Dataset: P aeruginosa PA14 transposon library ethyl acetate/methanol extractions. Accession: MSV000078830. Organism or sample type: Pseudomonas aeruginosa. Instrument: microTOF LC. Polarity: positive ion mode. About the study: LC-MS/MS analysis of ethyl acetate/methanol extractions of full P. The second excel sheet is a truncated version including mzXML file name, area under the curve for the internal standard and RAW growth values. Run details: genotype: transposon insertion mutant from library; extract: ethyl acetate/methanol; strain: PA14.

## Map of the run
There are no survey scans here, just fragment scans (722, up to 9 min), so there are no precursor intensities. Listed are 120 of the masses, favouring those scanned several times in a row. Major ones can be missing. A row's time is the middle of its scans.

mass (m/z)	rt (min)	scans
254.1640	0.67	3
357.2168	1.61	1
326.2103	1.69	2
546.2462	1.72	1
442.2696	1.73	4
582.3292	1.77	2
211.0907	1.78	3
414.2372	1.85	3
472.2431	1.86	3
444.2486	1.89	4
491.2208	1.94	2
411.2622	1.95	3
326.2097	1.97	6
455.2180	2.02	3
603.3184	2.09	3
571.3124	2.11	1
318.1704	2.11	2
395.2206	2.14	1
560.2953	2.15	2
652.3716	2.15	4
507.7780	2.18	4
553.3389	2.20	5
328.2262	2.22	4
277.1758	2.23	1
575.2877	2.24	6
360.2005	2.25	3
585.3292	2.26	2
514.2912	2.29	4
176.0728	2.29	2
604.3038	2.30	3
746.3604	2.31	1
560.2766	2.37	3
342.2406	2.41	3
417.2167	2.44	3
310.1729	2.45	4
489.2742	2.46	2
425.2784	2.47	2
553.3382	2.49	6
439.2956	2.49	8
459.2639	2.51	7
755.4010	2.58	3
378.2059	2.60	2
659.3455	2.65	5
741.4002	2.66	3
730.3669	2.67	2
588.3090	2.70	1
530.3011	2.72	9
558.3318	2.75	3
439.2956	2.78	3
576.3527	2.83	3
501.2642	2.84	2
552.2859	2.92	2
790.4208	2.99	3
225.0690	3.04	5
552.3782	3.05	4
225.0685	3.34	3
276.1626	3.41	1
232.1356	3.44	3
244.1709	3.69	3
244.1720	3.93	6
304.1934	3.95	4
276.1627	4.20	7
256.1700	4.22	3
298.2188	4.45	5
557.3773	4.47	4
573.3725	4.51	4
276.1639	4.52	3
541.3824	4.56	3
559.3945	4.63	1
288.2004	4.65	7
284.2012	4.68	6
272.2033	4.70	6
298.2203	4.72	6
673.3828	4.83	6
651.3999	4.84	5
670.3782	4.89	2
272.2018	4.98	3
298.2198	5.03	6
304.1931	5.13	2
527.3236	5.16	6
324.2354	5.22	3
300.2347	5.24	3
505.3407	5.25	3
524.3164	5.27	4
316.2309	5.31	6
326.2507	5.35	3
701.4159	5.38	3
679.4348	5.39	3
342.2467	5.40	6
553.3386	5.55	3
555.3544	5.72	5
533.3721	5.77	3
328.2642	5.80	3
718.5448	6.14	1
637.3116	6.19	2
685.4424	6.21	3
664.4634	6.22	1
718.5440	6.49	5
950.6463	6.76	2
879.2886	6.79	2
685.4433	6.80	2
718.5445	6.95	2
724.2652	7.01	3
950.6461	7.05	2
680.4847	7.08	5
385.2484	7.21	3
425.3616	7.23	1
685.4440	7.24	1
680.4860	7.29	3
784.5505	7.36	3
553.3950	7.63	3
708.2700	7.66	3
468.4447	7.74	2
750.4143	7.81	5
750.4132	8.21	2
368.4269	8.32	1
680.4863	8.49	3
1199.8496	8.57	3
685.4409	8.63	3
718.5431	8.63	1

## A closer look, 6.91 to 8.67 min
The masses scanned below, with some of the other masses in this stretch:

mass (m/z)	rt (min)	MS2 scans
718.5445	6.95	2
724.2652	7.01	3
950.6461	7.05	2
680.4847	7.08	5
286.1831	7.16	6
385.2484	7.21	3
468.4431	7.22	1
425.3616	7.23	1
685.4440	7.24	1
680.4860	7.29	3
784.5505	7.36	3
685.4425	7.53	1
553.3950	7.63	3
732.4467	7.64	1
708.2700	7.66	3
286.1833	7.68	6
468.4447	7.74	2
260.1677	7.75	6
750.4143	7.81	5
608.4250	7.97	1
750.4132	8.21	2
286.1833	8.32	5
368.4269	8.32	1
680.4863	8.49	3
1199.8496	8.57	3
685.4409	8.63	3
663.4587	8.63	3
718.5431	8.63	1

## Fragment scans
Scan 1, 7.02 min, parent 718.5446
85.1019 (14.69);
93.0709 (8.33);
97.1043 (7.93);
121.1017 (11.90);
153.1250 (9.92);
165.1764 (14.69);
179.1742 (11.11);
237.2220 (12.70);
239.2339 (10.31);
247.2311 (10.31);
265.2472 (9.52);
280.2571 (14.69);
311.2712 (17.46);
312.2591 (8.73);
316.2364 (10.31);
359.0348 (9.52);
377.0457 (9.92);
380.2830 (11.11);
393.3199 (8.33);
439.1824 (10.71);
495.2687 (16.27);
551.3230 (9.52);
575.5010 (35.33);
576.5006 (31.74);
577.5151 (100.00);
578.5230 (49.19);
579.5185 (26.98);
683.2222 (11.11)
Best ion formula, uncertain: C39H77NO8P+. Class: Glycerophospholipids.
Peak assignments: m/z 85.1019 C6H13+; m/z 93.0709 C7H9+; m/z 121.1017 C9H13+; m/z 237.2220 C16H29O+; m/z 311.2712 C23H35+; m/z 576.5006 C36H66NO4+; m/z 577.5151 C37H69O4+; m/z 578.5230 C33H73NO4P+

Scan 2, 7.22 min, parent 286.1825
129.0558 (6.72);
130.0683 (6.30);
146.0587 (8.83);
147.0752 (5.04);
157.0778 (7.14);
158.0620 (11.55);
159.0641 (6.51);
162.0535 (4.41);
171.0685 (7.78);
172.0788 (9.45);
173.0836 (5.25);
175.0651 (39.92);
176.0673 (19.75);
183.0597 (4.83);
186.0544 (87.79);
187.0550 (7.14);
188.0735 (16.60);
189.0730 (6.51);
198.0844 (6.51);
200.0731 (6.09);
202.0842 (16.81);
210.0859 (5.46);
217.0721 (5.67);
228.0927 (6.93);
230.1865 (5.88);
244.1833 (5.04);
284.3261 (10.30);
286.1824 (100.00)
Likely calcium adduct ion: CaC15H29NNa+.

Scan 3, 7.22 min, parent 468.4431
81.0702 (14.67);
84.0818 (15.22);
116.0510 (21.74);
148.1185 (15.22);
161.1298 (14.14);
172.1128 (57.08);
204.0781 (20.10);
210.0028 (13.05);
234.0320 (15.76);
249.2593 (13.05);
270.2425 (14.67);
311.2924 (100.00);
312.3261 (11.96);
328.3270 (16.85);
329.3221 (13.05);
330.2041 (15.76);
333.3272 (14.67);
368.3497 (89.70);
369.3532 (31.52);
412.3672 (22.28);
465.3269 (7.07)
Tentatively CCCCCCCCCCCCCCCCCC(=O)OCCN1C(C)(C)CC(O)CC1(C)C or a related isomer (C29H57NO3, [M+H]+).
Peak assignments: m/z 81.0702 C6H9+; m/z 84.0818 C5H10N+; m/z 249.2593 C18H33+; m/z 270.2425 C16H32NO2+; m/z 311.2924 C20H39O2+; m/z 312.3261 C20H42NO+; m/z 368.3497 C23H46NO2+

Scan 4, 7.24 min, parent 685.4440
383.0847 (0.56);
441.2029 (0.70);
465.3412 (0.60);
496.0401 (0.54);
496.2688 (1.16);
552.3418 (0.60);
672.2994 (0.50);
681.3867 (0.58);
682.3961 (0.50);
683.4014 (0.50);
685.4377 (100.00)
Best ion formula, uncertain: C42H63NaO4P+. This ion alone may not settle the call.

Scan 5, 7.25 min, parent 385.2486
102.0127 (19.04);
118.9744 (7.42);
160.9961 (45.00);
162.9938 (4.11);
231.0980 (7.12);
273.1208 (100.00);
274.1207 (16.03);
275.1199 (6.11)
Likely formula C19H36N4S2 ([M+H]+, ion C19H37N4S2+).
Peak assignments: m/z 118.9744 C2H3N2S2+; m/z 231.0980 C10H19N2S2+; m/z 273.1208 C11H21N4S2+
Candidates for C19H36N4S2 [M+H]+, with the chance of each: 6-(dioctylamino)-1H-1,3,5-triazine-2,4-dithione, CCCCCCCCN(CCCCCCCC)c1nc(=S)[nH]c(=S)[nH]1: 10%; 6-[bis(2-ethylhexyl)amino]-1H-1,3,5-triazine-2,4-dithione, CCCCC(CC)CN(CC(CC)CCCC)c1nc(=S)[nH]c(=S)[nH]1: 6%; not listed: 84%

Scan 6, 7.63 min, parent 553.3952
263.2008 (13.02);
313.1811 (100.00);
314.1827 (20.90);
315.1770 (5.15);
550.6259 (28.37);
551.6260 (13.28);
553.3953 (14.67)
Best ion formula, uncertain: C30H58NaO5S+. A better scan would help confirm this.
Candidates for C30H58O5S [M+Na]+, with the chance of each: Didodecyl 3,3'-sulphinylbispropionate, CCCCCCCCCCCCOC(=O)CC[S+]([O-])CCC(=O)OCCCCCCCCCCCC: 24%; not listed: 76%

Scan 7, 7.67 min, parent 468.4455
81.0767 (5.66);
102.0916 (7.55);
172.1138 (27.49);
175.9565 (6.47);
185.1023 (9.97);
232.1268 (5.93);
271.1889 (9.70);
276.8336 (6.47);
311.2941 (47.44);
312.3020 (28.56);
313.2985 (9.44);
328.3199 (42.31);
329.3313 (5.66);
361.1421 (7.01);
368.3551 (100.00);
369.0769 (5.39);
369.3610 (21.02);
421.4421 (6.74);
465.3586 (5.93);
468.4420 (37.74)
Tentatively CCCCCCCCCCCCCCCCCC(=O)OCCN1C(C)(C)CC(O)CC1(C)C or a related isomer (C29H57NO3, [M+H]+).
Peak assignments: m/z 102.0916 C5H12NO+; m/z 311.2941 C20H39O2+; m/z 328.3199 C20H42NO2+; m/z 368.3551 C23H46NO2+; m/z 468.4420 precursor

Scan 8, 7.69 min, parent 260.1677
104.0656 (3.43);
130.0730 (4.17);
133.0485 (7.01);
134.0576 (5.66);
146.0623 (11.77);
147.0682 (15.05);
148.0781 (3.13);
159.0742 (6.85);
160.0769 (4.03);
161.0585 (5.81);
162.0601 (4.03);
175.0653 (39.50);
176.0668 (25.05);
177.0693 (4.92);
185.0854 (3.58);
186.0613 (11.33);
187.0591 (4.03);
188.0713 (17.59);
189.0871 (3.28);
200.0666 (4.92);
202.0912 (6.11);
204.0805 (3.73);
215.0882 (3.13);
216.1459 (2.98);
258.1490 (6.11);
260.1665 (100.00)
Best ion formula, uncertain: C16H22NO2+.

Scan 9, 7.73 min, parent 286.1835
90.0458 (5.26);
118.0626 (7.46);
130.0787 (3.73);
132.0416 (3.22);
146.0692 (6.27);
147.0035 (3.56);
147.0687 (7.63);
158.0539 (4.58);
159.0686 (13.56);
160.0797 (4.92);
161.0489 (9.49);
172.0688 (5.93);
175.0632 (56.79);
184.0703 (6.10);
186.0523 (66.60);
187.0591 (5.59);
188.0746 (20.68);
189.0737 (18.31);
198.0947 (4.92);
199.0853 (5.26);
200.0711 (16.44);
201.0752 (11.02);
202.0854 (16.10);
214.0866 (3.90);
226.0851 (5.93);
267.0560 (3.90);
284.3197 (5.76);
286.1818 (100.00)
Best ion formula, uncertain: C18H24NO2+. A better scan would help confirm this.

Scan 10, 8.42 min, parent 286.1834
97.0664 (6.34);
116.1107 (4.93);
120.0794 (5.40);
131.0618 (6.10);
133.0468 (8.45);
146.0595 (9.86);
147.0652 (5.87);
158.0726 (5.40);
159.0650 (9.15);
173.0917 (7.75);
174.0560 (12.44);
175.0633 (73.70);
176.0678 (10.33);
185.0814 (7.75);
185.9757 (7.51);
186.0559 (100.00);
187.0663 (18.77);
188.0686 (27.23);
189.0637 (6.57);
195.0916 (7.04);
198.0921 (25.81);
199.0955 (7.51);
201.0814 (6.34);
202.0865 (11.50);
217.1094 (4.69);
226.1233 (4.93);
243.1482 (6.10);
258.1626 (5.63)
Best ion formula, uncertain: C18H24NO2+.
Peak assignments: m/z 97.0664 C6H9O+; m/z 120.0794 C8H10N+; m/z 146.0595 C9H8NO+; m/z 174.0560 C10H8NO2+; m/z 186.0559 C11H8NO2+; m/z 188.0686 C11H10NO2+; m/z 198.0921 C13H12NO+; m/z 202.0865 C12H12NO2+; m/z 226.1233 C15H16NO+
Candidates for C18H23NO2 [M+H]+, with the chance of each: 1-hydroxy-2-(non-1-en-1-yl)quinolin-4-one, CCCCCCCC=Cc1cc(=O)c2ccccc2n1O: 31%; 1-hydroxy-2-[(E)-non-2-enyl]quinolin-4-one, CCCCCCC=CCc1cc(=O)c2ccccc2n1O: 4%; not listed: 65%

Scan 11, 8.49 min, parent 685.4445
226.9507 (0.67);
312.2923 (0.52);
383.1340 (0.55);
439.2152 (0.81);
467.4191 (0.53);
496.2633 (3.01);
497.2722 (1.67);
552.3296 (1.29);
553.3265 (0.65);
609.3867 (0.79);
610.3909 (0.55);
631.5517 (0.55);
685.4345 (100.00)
Best ion formula, uncertain: C42H63NaO4P+. This ion alone may not settle the call.

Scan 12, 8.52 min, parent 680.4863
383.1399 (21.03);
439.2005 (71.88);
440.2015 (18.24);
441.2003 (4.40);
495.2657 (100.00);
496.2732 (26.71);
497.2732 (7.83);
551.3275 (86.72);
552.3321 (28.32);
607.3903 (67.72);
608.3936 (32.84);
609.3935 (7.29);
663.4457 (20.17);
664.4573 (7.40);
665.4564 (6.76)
[M+NH4]+ of C42H63O4P, probably Tris(2,4-di-tert-butylphenyl)phosphate, CC(C)(C)c1ccc(OP(=O)(Oc2ccc(C(C)(C)C)cc2C(C)(C)C)Oc2ccc(C(C)(C)C)cc2C(C)(C)C)c(C(C)(C)C)c1. Class: Organic phosphoric acids and derivatives.
Peak assignments: m/z 383.1399 C22H24O4P+; m/z 439.2005 C26H32O4P+; m/z 495.2657 C30H40O4P+; m/z 551.3275 C34H48O4P+; m/z 607.3903 C38H56O4P+; m/z 663.4457 C42H64O4P+
Candidates for C42H63O4P [M+NH4]+, with the chance of each: Tris(2,4-di-tert-butylphenyl)phosphate, CC(C)(C)c1ccc(OP(=O)(Oc2ccc(C(C)(C)C)cc2C(C)(C)C)Oc2ccc(C(C)(C)C)cc2C(C)(C)C)c(C(C)(C)C)c1: 84%; not listed: 16%

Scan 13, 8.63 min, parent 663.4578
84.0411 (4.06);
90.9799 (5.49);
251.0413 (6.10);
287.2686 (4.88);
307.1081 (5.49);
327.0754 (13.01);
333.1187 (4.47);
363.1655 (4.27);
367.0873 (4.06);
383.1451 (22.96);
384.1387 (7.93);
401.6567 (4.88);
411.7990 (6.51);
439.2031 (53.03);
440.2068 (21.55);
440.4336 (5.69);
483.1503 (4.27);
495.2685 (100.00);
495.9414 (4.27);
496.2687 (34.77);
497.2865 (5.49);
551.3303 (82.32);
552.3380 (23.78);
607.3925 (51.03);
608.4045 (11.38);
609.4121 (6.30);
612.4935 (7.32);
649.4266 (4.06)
[M+H]+ of C42H63O4P, probably Tris(2,4-di-tert-butylphenyl)phosphate, CC(C)(C)c1ccc(OP(=O)(Oc2ccc(C(C)(C)C)cc2C(C)(C)C)Oc2ccc(C(C)(C)C)cc2C(C)(C)C)c(C(C)(C)C)c1. Class: Organic phosphoric acids and derivatives.
Peak assignments: m/z 327.0754 C18H16O4P+; m/z 383.1451 C22H24O4P+; m/z 439.2031 C26H32O4P+; m/z 495.2685 C30H40O4P+; m/z 497.2865 C30H42O4P+; m/z 551.3303 C34H48O4P+; m/z 607.3925 C38H56O4P+; m/z 609.4121 C38H58O4P+
Candidates for C42H63O4P [M+H]+, with the chance of each: Tris(2,4-di-tert-butylphenyl)phosphate, CC(C)(C)c1ccc(OP(=O)(Oc2ccc(C(C)(C)C)cc2C(C)(C)C)Oc2ccc(C(C)(C)C)cc2C(C)(C)C)c(C(C)(C)C)c1: 82%; not listed: 18%

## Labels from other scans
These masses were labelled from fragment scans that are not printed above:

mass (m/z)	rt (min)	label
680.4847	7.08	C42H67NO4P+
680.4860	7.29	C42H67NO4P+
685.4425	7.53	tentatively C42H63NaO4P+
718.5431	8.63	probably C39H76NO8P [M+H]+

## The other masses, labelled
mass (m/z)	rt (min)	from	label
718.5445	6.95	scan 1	tentatively C39H77NO8P+
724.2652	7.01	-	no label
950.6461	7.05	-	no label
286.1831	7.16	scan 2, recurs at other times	probably a calcium adduct ion (perhaps background, or a peak's tail)
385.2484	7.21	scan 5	probably C19H36N4S2 [M+H]+
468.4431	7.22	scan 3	tentatively CCCCCCCCCCCCCCCCCC(=O)OCCN1C(C)(C)CC(O)CC1(C)C or an isomer, C29H57NO3 [M+H]+, usually a lab contaminant
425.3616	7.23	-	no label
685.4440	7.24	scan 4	tentatively C42H63NaO4P+
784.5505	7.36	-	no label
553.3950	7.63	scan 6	tentatively C30H58NaO5S+
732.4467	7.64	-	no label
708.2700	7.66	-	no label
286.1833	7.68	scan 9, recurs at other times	tentatively C18H24NO2+ (perhaps background, or a peak's tail)
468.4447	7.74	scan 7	tentatively CCCCCCCCCCCCCCCCCC(=O)OCCN1C(C)(C)CC(O)CC1(C)C or an isomer, C29H57NO3 [M+H]+, usually a lab contaminant
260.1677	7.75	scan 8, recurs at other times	tentatively C16H22NO2+ (perhaps background, or a peak's tail)
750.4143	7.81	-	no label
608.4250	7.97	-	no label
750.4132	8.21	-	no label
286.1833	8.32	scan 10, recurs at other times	tentatively C18H24NO2+ (perhaps background, or a peak's tail)
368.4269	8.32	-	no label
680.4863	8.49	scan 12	likely Tris(2,4-di-tert-butylphenyl)phosphate, C42H63O4P [M+NH4]+, usually a lab contaminant
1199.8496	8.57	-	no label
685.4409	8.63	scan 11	tentatively C42H63NaO4P+
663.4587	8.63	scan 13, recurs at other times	likely Tris(2,4-di-tert-butylphenyl)phosphate, C42H63O4P [M+H]+, usually a lab contaminant (perhaps background, or a peak's tail)